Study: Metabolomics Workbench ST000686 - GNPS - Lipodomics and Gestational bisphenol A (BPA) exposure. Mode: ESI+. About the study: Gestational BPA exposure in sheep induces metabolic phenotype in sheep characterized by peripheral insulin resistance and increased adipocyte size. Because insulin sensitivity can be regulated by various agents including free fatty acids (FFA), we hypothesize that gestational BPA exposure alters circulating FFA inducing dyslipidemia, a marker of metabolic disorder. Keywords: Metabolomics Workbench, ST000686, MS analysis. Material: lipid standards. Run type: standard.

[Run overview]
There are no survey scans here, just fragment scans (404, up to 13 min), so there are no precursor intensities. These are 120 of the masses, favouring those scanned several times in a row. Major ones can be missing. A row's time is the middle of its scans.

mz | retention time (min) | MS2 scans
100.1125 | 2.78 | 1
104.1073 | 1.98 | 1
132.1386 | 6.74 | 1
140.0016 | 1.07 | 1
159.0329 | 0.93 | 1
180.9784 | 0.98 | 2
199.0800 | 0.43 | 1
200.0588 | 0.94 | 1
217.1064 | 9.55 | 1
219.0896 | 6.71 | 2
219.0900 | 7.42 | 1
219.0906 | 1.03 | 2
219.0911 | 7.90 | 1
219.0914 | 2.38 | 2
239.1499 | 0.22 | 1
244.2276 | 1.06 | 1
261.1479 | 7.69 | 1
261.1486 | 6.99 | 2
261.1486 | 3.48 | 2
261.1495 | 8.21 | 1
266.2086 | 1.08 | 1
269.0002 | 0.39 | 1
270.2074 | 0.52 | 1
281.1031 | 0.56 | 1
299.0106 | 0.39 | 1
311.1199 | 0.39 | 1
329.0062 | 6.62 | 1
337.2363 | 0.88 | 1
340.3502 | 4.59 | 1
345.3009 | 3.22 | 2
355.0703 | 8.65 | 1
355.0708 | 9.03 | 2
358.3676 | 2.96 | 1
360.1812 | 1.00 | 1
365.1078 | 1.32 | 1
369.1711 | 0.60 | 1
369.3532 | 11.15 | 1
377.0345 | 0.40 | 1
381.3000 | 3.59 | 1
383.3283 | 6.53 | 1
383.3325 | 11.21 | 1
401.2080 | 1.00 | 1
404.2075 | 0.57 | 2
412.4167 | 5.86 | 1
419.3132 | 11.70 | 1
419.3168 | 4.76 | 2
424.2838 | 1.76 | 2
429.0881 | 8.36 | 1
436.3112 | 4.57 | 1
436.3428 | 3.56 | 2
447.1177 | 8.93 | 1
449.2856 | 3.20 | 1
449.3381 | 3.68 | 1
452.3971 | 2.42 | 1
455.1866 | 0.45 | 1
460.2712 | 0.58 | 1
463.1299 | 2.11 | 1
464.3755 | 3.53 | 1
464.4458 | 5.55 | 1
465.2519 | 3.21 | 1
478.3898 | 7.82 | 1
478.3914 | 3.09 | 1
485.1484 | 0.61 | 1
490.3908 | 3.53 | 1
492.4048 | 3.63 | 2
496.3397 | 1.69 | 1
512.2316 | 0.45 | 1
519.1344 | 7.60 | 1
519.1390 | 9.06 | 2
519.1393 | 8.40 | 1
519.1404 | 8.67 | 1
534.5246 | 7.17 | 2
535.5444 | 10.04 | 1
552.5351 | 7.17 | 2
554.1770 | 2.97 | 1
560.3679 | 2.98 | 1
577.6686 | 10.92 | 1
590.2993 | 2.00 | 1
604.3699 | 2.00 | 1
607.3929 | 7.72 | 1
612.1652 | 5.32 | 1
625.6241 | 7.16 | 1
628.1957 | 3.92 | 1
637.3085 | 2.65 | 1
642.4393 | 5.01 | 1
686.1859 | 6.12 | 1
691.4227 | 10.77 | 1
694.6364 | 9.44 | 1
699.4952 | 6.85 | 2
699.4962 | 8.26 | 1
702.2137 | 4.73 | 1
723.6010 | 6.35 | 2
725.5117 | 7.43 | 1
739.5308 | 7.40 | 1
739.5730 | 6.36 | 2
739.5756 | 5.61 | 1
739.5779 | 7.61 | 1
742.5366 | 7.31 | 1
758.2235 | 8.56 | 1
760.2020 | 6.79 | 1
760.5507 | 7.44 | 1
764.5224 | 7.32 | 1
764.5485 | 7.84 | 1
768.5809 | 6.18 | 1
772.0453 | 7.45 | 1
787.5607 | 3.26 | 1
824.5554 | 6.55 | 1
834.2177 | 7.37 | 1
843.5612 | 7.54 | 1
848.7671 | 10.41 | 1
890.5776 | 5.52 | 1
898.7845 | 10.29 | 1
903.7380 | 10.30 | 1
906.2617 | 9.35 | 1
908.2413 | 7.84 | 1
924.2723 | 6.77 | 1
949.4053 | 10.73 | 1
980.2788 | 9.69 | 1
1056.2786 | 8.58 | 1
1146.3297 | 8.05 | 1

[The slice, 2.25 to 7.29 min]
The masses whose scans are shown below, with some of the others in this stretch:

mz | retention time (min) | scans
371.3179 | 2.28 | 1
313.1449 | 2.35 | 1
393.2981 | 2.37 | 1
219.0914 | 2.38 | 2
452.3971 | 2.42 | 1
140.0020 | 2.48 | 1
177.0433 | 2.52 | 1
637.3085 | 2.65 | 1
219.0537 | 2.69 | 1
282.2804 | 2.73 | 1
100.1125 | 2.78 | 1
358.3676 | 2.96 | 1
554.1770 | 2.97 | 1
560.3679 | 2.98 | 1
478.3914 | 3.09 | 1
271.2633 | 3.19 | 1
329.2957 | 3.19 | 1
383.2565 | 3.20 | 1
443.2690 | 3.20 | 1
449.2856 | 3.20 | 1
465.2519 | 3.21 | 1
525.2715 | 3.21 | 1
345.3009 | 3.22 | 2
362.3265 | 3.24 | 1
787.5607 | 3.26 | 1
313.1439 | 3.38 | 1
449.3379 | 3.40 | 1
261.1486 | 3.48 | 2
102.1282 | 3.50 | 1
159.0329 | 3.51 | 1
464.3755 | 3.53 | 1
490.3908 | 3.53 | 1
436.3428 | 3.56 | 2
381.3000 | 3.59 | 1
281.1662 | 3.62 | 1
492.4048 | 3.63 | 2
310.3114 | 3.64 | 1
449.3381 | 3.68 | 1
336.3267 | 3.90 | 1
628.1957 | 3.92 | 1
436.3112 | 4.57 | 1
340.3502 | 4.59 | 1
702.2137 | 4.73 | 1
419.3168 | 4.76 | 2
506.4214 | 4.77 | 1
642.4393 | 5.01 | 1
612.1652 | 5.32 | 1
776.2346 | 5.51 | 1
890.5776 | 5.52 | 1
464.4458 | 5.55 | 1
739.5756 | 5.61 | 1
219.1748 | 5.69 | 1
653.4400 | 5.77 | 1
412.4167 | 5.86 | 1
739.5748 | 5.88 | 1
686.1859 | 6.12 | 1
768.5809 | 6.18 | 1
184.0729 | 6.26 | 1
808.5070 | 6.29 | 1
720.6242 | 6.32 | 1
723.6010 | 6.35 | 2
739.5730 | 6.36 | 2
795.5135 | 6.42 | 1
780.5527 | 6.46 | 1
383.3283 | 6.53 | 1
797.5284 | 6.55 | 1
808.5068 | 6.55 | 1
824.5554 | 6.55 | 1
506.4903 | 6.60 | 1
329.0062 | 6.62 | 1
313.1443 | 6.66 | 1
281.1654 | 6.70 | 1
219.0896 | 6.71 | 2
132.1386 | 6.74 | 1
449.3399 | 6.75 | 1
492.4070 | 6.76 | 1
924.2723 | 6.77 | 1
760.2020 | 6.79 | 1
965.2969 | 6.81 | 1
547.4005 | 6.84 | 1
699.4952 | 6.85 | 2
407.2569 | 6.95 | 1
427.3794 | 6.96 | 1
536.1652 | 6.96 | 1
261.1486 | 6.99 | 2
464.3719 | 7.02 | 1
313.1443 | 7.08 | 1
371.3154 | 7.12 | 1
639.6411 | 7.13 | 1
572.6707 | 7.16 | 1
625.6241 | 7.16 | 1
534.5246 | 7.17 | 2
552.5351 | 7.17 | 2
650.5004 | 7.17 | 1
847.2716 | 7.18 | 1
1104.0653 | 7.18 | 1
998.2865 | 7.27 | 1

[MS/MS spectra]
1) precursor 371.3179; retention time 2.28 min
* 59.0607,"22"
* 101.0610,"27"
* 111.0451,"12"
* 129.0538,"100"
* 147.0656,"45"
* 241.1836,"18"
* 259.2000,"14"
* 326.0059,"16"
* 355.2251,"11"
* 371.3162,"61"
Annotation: [M+H]+ of C22H42O4; best candidate, uncertain: Di(2-ethylhexyl) adipate, CCCCC(CC)COC(=O)CCCCC(=O)OCC(CC)CCCC. Class: Fatty Acyls. This scan alone may not settle the call.
Structure candidates for C22H42O4 [M+H]+, most likely first:
Di(2-ethylhexyl) adipate, CCCCC(CC)COC(=O)CCCCC(=O)OCC(CC)CCCC, p=59%
Dioctyl adipate, CCCCCCCCOC(=O)CCCCC(=O)OCCCCCCCC, p=8%
other, p=33%
Fragment ions:
371.3162 C22H43O4+ (precursor)
147.0656 C6H11O4+
129.0538 C6H9O3+
111.0451 C6H7O2+
101.0610 C5H9O2+

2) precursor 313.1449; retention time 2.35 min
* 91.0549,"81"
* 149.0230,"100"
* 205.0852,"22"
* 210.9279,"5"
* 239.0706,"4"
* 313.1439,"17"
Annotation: [M+H]+ of C19H20O4; probably Benzyl butyl phthalate, CCCCOC(=O)c1ccccc1C(=O)OCc1ccccc1 or a near isomer. Class: Benzene and substituted derivatives.
Fragment ions:
313.1439 C19H21O4+ (precursor)
239.0706 C15H11O3+ (C4H10O lost)
205.0852 C12H13O3+
149.0230 C8H5O3+
91.0549 C7H7+

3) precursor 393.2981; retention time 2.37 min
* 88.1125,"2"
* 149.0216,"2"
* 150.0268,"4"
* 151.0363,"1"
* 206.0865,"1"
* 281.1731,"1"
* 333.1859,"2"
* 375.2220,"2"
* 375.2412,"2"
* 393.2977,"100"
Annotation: The ion is C22H42NaO4+. Another ion of the same compound would help confirm this.

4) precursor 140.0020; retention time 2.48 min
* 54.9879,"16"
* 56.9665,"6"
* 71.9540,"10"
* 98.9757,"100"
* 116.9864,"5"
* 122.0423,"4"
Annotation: Likely inorganic or metal-containing ion.

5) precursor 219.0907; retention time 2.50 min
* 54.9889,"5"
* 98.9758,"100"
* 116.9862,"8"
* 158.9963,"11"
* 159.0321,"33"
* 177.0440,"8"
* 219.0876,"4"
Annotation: Likely metal adduct ion.

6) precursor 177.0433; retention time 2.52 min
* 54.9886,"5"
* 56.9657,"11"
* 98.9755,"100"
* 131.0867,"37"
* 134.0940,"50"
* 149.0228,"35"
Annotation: Probably not a sample metabolite as such: calcium adduct ion, CaC3H11N3O3+.

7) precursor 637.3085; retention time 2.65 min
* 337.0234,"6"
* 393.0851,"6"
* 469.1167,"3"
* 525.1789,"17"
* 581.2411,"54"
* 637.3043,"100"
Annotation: Best ion formula, uncertain: C33H51O8P2+. Another ion of the same compound would help confirm this.
Fragment ions:
637.3043 C33H51O8P2+ (precursor)
581.2411 C29H43O8P2+ (C4H8 lost)
525.1789 C25H35O8P2+
469.1167 C21H27O8P2+
393.0851 C15H23O8P2+

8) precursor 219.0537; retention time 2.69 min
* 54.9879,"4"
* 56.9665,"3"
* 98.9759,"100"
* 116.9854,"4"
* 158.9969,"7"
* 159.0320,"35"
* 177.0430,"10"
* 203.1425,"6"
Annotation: Likely metal adduct ion.

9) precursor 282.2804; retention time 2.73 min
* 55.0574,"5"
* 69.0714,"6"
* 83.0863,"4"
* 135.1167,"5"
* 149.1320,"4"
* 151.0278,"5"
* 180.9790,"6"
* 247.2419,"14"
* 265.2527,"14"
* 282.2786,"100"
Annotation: Ion C18H36NO+, likely [M+H]+ of C18H35NO; structure open.
Fragment ions:
282.2786 C18H36NO+ (precursor)
265.2527 C18H33O+ (NH3 lost)
247.2419 C18H31+ (H2O + NH3 lost)
149.1320 C11H17+
135.1167 C10H15+
83.0863 C6H11+

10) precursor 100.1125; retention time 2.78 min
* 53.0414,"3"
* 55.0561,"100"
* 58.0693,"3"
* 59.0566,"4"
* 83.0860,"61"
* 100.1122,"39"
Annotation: Best ion formula, uncertain: C6H14N+. This scan alone may not settle the call.

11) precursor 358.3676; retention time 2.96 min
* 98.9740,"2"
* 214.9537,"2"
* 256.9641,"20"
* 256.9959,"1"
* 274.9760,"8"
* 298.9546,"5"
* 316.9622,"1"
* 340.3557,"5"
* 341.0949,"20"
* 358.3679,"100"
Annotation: Best ion formula, uncertain: C22H48NO2+.

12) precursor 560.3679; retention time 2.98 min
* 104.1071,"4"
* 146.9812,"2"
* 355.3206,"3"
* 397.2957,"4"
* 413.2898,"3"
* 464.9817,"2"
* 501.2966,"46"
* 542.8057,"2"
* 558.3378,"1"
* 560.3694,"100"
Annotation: Ion C27H56NNaO7P+, likely [M+Na]+ of C27H56NO7P; structure open. Class: Glycerophospholipids.
Fragment ions:
560.3694 C27H56NNaO7P+ (precursor)
501.2966 C24H47NaO7P+ (C3H9N lost)
355.3206 C22H43O3+
146.9812 C2H5NaO4P+
104.1071 C5H14NO+

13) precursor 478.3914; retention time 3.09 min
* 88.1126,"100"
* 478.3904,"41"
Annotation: Best ion formula, uncertain: C29H52NO4+. Class: Steroids and steroid derivatives.
Fragment ions:
478.3904 C29H52NO4+ (precursor)
88.1126 C5H14N+

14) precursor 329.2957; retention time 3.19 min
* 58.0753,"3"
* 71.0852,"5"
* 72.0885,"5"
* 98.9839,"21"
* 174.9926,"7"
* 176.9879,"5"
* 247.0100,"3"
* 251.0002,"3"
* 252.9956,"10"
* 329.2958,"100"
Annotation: Low-mass fragments fit 71.0852 C5H11+.

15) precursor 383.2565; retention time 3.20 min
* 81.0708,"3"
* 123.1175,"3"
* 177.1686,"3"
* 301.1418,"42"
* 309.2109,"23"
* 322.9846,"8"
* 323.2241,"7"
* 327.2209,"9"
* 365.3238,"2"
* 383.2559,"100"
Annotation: The ion is C20H40KO4+. Another ion of the same compound would help confirm this.

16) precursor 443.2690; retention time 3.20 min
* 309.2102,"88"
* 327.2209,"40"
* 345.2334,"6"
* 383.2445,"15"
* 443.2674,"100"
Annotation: Candidate ion formulas, none certain: C29H35N2O2+, score 0.49; C20H45O6P2+, score 0.43. Precursor loses C2H4O2 to 383.2445.

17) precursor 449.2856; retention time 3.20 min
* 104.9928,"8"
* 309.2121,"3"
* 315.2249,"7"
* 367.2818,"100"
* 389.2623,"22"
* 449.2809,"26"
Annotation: Candidate ion formulas, none certain: C21H41N2O8+, score 0.17. Precursor loses C2H4O2 to 389.2623.

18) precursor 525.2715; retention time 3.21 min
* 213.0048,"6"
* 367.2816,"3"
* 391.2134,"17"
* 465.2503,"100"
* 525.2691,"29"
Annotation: Candidate ion formulas, none certain: C27H41O10+, score 0.38. Precursor loses C2H4O2 to 465.2503.

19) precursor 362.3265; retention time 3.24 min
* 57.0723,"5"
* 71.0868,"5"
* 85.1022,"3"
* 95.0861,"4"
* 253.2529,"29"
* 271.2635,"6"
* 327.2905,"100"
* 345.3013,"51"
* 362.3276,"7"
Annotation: Likely the lipid MG 17:0 (C20H40O4, [M+NH4]+).
Fragment ions:
362.3276 C20H44NO4+ (precursor)
345.3013 C20H41O4+ (NH3 lost)
327.2905 C20H39O3+ (H2O + NH3 lost)
271.2635 C17H35O2+ (C3H9NO2 lost)
253.2529 C17H33O+
71.0868 C5H11+

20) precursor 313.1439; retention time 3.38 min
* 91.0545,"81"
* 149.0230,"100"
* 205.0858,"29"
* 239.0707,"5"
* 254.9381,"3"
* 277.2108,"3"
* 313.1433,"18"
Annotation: [M+H]+ of C19H20O4; probably Benzyl butyl phthalate, CCCCOC(=O)c1ccccc1C(=O)OCc1ccccc1 or a near isomer. Class: Benzene and substituted derivatives.
Fragment ions:
313.1433 C19H21O4+ (precursor)
239.0707 C15H11O3+ (C4H10O lost)
205.0858 C12H13O3+
149.0230 C8H5O3+
91.0545 C7H7+

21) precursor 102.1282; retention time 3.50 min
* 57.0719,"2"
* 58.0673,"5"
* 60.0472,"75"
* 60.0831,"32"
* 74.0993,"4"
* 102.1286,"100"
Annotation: Best ion formula, uncertain: C6H16N+.

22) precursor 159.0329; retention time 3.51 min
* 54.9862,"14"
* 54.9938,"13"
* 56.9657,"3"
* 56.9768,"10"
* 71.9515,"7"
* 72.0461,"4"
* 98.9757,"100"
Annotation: Likely inorganic or metal-containing ion.

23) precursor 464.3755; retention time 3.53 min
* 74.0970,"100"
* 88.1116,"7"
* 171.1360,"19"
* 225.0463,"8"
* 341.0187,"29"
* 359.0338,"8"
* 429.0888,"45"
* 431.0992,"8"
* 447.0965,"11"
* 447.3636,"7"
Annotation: Best ion formula, uncertain: C28H50NO4+. This scan alone may not settle the call.
Fragment ions:
171.1360 C10H19O2+
88.1116 C5H14N+
74.0970 C4H12N+

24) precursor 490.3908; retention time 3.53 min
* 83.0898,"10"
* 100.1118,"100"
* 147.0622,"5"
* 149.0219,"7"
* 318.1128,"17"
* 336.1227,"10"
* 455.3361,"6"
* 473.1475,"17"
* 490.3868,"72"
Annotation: Best ion formula, uncertain: C30H52NO4+. This scan alone may not settle the call.
Fragment ions:
490.3868 C30H52NO4+ (precursor)
149.0219 C8H5O3+
100.1118 C6H14N+

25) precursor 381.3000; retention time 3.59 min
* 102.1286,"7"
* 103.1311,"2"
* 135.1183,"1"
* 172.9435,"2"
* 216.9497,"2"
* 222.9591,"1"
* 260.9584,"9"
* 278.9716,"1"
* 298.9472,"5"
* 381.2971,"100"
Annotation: The ion is C21H42NaO4+. Another ion of the same compound would help confirm this.

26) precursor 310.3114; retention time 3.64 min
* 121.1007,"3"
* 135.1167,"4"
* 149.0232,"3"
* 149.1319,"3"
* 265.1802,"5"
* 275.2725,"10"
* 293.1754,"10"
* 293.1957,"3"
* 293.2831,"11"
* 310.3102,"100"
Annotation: Likely the lipid FA 20:1 amide (C20H39NO, [M+H]+).

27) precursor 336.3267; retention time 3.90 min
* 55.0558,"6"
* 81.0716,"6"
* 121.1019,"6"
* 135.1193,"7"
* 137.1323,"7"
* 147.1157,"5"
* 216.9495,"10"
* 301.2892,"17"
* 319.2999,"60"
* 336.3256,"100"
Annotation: Best ion formula, uncertain: C22H42NO+.
Fragment ions:
336.3256 C22H42NO+ (precursor)
319.2999 C22H39O+ (NH3 lost)
301.2892 C22H37+ (H2O + NH3 lost)
147.1157 C11H15+
137.1323 C10H17+
121.1019 C9H13+

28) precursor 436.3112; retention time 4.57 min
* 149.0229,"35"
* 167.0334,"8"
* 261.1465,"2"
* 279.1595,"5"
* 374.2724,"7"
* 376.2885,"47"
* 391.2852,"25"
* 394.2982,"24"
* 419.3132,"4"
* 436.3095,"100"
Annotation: Candidate ion formulas, none certain: C22H46NO5S+, score 0.45. Precursor loses C2H2O to 394.2982, CH3NO to 391.2852, C2H4O2 to 376.2885.

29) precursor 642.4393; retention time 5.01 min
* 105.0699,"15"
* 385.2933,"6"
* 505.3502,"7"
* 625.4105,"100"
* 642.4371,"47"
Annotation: Best ion formula, uncertain: C38H60NO7+.
Structure candidates for C38H56O7 [M+NH4]+, most likely first:
CCCCCCCCCCCCCCCC(=O)OCC(O)C1OC(c2ccc(C)cc2)OC2COC(c3ccc(C)cc3)OC21 (in silico), p=10%
other, p=90%
Fragment ions:
642.4371 C38H60NO7+ (precursor)
625.4105 C38H57O7+ (NH3 lost)
505.3502 C30H49O6+
385.2933 C22H41O5+
105.0699 C8H9+

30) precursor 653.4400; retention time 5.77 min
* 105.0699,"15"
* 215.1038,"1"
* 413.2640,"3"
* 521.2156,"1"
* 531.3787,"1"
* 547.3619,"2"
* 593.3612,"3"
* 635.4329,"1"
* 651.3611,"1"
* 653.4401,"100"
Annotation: Low-mass fragments fit 105.0699 C8H9+.

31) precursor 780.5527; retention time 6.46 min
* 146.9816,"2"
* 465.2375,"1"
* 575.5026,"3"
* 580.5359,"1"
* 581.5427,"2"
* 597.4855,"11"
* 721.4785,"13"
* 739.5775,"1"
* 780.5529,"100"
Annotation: Ion C42H80NNaO8P+, likely [M+Na]+ of C42H80NO8P; structure open. Class: Glycerophospholipids.
Fragment ions:
780.5529 C42H80NNaO8P+ (precursor)
721.4785 C39H71NaO8P+ (C3H9N lost)
465.2375 C23H39NaO6P+
146.9816 C2H5NaO4P+

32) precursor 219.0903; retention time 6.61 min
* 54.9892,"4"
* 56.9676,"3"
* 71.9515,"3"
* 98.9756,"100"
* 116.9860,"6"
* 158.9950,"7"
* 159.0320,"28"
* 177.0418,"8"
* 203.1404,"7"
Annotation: Likely metal adduct ion.

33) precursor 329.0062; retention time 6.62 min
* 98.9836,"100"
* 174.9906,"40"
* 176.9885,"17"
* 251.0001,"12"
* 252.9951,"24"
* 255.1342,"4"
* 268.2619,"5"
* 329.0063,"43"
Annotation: Candidate ion formulas, none certain: C6H11N4O8P2+, score 0.11.

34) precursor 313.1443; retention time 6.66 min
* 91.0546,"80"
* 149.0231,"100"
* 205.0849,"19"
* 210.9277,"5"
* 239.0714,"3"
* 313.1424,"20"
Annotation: [M+H]+ of C19H20O4; probably Benzyl butyl phthalate, CCCCOC(=O)c1ccccc1C(=O)OCc1ccccc1 or a near isomer. Class: Benzene and substituted derivatives.
Fragment ions:
313.1424 C19H21O4+ (precursor)
205.0849 C12H13O3+
149.0231 C8H5O3+
91.0546 C7H7+

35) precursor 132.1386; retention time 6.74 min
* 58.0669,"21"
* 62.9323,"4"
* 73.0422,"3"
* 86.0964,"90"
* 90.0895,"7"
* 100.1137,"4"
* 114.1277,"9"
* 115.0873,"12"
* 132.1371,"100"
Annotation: Ion C7H18NO+, likely [M+H]+ of C7H17NO; structure open. Class: Organonitrogen compounds.
Fragment ions:
132.1371 C7H18NO+ (precursor)
114.1277 C7H16N+ (H2O lost)
86.0964 C5H12N+ (C2H6O lost)

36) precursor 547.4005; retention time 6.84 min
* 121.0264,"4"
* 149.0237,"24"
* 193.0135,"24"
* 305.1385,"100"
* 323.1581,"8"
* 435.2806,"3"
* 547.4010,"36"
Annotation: Ion C33H55O6+, likely [M+H]+ of C33H54O6; structure open. Class: Benzene and substituted derivatives.
Structure candidates for C33H54O6 [M+H]+, most likely first:
trioctyl benzene-1,2,4-tricarboxylate, CCCCCCCCOC(=O)c1ccc(C(=O)OCCCCCCCC)c(C(=O)OCCCCCCCC)c1, p=18%
Tris(2-ethylhexyl)trimellitate, CCCCC(CC)COC(=O)c1ccc(C(=O)OCC(CC)CCCC)c(C(=O)OCC(CC)CCCC)c1, p=15%
tris(6-methylheptyl) benzene-1,2,4-tricarboxylate, CC(C)CCCCCOC(=O)c1ccc(C(=O)OCCCCCC(C)C)c(C(=O)OCCCCCC(C)C)c1, p=6%
other, p=61%
Fragment ions:
547.4010 C33H55O6+ (precursor)
305.1385 C17H21O5+
193.0135 C9H5O5+
149.0237 C8H5O3+

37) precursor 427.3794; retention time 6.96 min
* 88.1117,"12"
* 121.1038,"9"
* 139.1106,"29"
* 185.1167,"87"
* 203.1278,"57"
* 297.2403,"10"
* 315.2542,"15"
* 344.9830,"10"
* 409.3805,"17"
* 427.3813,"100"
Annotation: Ion C26H51O4+, likely [M+H]+ of C26H50O4; structure open. Class: Fatty Acyls.
Fragment ions:
427.3813 C26H51O4+ (precursor)
315.2542 C18H35O4+
297.2403 C18H33O3+
203.1278 C10H19O4+
185.1167 C10H17O3+
139.1106 C9H15O+

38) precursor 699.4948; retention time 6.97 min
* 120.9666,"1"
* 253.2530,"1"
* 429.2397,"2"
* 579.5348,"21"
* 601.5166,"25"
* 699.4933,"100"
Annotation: Ion C37H73NaO8P+, likely [M+Na]+ of C37H73O8P; structure open. Class: Glycerophospholipids.
Fragment ions:
699.4933 C37H73NaO8P+ (precursor)
601.5166 C37H70NaO4+ (H3PO4 lost)
579.5348 C35H72NaO4+
429.2397 C20H39NaO6P+

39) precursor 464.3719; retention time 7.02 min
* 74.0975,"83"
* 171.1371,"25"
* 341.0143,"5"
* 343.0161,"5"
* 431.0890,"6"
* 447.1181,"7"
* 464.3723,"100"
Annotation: Best ion formula, uncertain: C28H50NO4+.
Fragment ions:
464.3723 C28H50NO4+ (precursor)
171.1371 C10H19O2+
74.0975 C4H12N+

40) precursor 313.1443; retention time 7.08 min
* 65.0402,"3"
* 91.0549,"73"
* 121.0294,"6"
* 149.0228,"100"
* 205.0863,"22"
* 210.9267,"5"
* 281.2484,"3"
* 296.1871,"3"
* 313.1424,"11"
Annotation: [M+H]+ of C19H20O4; probably Benzyl butyl phthalate, CCCCOC(=O)c1ccccc1C(=O)OCc1ccccc1 or a near isomer. Class: Benzene and substituted derivatives.
Fragment ions:
313.1424 C19H21O4+ (precursor)
205.0863 C12H13O3+
149.0228 C8H5O3+
121.0294 C7H5O2+
91.0549 C7H7+

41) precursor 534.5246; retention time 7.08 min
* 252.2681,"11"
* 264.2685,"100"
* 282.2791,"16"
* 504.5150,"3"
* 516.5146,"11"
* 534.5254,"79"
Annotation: The ion is C35H68NO2+. Class: Sphingolipids.
Fragment ions:
534.5254 C35H68NO2+ (precursor)
516.5146 C35H66NO+ (H2O lost)
282.2791 C18H36NO+
264.2685 C18H34N+
252.2681 C17H34N+

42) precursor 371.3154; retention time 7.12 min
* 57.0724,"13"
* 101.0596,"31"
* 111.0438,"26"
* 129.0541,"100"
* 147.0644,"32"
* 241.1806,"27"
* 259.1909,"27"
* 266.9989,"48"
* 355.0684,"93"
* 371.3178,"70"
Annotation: Ion C22H43O4+, likely [M+H]+ of C22H42O4; structure open. Class: Fatty Acyls.
Fragment ions:
371.3178 C22H43O4+ (precursor)
259.1909 C14H27O4+
241.1806 C14H25O3+
147.0644 C6H11O4+
129.0541 C6H9O3+
111.0438 C6H7O2+
101.0596 C5H9O2+

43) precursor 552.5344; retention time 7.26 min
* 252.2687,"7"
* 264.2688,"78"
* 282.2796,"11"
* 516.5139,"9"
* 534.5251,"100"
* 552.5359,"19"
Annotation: Cer 18:1;O2/17:0, C35H69NO3, [M+H]+; ceramide by its class-specific fragments.
Fragment ions:
552.5359 C35H70NO3+ (precursor)
534.5251 C35H68NO2+ (H2O lost)
516.5139 C35H66NO+ (2 H2O lost)
282.2796 C18H36NO+
264.2688 C18H34N+
252.2687 C17H34N+

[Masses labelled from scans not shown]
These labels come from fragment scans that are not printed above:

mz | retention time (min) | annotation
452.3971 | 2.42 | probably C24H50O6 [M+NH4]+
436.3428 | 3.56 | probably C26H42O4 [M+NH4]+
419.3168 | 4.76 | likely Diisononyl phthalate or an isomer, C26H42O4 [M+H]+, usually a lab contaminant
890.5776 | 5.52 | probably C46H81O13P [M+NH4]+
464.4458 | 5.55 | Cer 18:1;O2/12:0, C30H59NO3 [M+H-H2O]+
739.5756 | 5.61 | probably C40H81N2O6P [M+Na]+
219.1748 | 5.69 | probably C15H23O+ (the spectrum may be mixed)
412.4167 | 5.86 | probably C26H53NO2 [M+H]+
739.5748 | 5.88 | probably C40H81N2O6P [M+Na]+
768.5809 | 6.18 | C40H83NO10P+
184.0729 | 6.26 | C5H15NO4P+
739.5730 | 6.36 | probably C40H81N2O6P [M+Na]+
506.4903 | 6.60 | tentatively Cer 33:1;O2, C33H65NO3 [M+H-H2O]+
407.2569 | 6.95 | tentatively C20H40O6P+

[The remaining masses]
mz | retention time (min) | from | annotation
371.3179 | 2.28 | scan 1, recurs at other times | tentatively Di(2-ethylhexyl) adipate, C22H42O4 [M+H]+, usually a lab contaminant (perhaps background, or a peak's tail)
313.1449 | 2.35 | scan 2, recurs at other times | likely Benzyl butyl phthalate or an isomer, C19H20O4 [M+H]+, usually a lab contaminant (perhaps background, or a peak's tail)
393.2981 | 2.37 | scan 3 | probably C22H42NaO4+
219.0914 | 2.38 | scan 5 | probably a metal adduct ion
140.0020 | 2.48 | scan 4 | probably an inorganic or metal-containing ion
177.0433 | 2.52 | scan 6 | probably a calcium adduct ion
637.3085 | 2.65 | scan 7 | tentatively C33H51O8P2+
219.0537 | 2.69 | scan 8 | probably a metal adduct ion
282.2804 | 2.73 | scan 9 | probably C18H35NO [M+H]+
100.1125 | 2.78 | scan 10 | tentatively C6H14N+
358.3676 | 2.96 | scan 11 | tentatively C22H48NO2+
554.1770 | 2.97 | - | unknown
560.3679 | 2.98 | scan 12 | probably C27H56NO7P [M+Na]+
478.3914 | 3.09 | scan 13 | tentatively C29H52NO4+
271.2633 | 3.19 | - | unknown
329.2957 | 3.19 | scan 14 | unknown
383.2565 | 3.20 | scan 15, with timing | probably [M+K]+ of the molecule that gives 362.3265 (likely MG 17:0)
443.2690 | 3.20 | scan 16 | unknown
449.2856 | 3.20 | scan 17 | unknown
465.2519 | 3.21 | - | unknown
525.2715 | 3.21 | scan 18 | unknown
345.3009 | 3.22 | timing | probably [M+H]+ of the molecule that gives 362.3265 (likely MG 17:0)
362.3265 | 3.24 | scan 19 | likely MG 17:0, C20H40O4 [M+NH4]+
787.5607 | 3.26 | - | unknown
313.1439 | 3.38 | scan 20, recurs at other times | likely Benzyl butyl phthalate or an isomer, C19H20O4 [M+H]+, usually a lab contaminant (perhaps background, or a peak's tail)
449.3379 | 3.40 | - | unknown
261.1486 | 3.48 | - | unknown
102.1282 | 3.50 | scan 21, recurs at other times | tentatively C6H16N+ (perhaps background, or a peak's tail)
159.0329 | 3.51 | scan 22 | probably an inorganic or metal-containing ion
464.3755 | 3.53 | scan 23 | tentatively C28H50NO4+
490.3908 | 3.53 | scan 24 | tentatively C30H52NO4+
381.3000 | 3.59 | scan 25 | probably C21H42NaO4+
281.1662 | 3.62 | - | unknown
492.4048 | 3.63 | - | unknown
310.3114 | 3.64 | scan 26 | likely FA 20:1 amide, C20H39NO [M+H]+
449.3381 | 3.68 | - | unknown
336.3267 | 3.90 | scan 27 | tentatively C22H42NO+
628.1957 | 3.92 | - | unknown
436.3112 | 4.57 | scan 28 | unknown
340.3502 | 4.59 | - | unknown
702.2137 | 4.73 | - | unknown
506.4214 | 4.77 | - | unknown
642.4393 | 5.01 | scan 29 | tentatively C38H60NO7+
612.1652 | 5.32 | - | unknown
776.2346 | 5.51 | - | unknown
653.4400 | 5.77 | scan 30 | unknown
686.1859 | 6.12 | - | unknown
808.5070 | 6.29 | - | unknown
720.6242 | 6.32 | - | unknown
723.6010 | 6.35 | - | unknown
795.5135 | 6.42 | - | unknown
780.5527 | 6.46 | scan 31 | probably C42H80NO8P [M+Na]+
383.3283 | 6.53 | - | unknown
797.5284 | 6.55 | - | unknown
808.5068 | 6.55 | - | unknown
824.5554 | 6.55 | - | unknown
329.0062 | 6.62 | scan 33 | unknown
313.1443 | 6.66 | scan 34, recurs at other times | likely Benzyl butyl phthalate or an isomer, C19H20O4 [M+H]+, usually a lab contaminant (perhaps background, or a peak's tail)
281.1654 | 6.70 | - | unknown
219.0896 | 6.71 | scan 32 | probably a metal adduct ion
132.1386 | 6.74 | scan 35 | probably C7H17NO [M+H]+
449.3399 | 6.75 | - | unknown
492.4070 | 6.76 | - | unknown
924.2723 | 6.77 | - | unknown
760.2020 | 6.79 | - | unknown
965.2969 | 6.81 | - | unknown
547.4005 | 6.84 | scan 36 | probably C33H54O6 [M+H]+
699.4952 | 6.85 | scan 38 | probably C37H73O8P [M+Na]+
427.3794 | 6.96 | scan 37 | probably C26H50O4 [M+H]+
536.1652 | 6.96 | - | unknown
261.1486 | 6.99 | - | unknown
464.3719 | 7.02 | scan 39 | tentatively C28H50NO4+
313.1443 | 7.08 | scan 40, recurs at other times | likely Benzyl butyl phthalate or an isomer, C19H20O4 [M+H]+, usually a lab contaminant (perhaps background, or a peak's tail)
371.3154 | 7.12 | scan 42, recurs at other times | probably C22H42O4 [M+H]+ (perhaps background, or a peak's tail)
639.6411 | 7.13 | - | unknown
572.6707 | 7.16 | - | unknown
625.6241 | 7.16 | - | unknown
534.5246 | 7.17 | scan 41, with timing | probably [M+H-H2O]+ of the molecule that gives 552.5351 (Cer 18:1;O2/17:0)
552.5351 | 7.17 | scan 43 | Cer 18:1;O2/17:0, C35H69NO3 [M+H]+
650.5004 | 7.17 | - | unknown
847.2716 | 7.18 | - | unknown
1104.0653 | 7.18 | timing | probably [2M+H]+ of the molecule that gives 552.5351 (Cer 18:1;O2/17:0)
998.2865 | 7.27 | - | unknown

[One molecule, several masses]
- At 3.24 min, 3 masses probably come from one molecule, likely MG 17:0 (C20H40O4): 362.3265 [M+NH4]+, 345.3009 [M+H]+ and 383.2565 [M+K]+.
- At 7.17 min, 3 masses probably come from one molecule, Cer 18:1;O2/17:0 (C35H69NO3): 552.5351 [M+H]+, 534.5246 [M+H-H2O]+ and 1104.0653 [2M+H]+.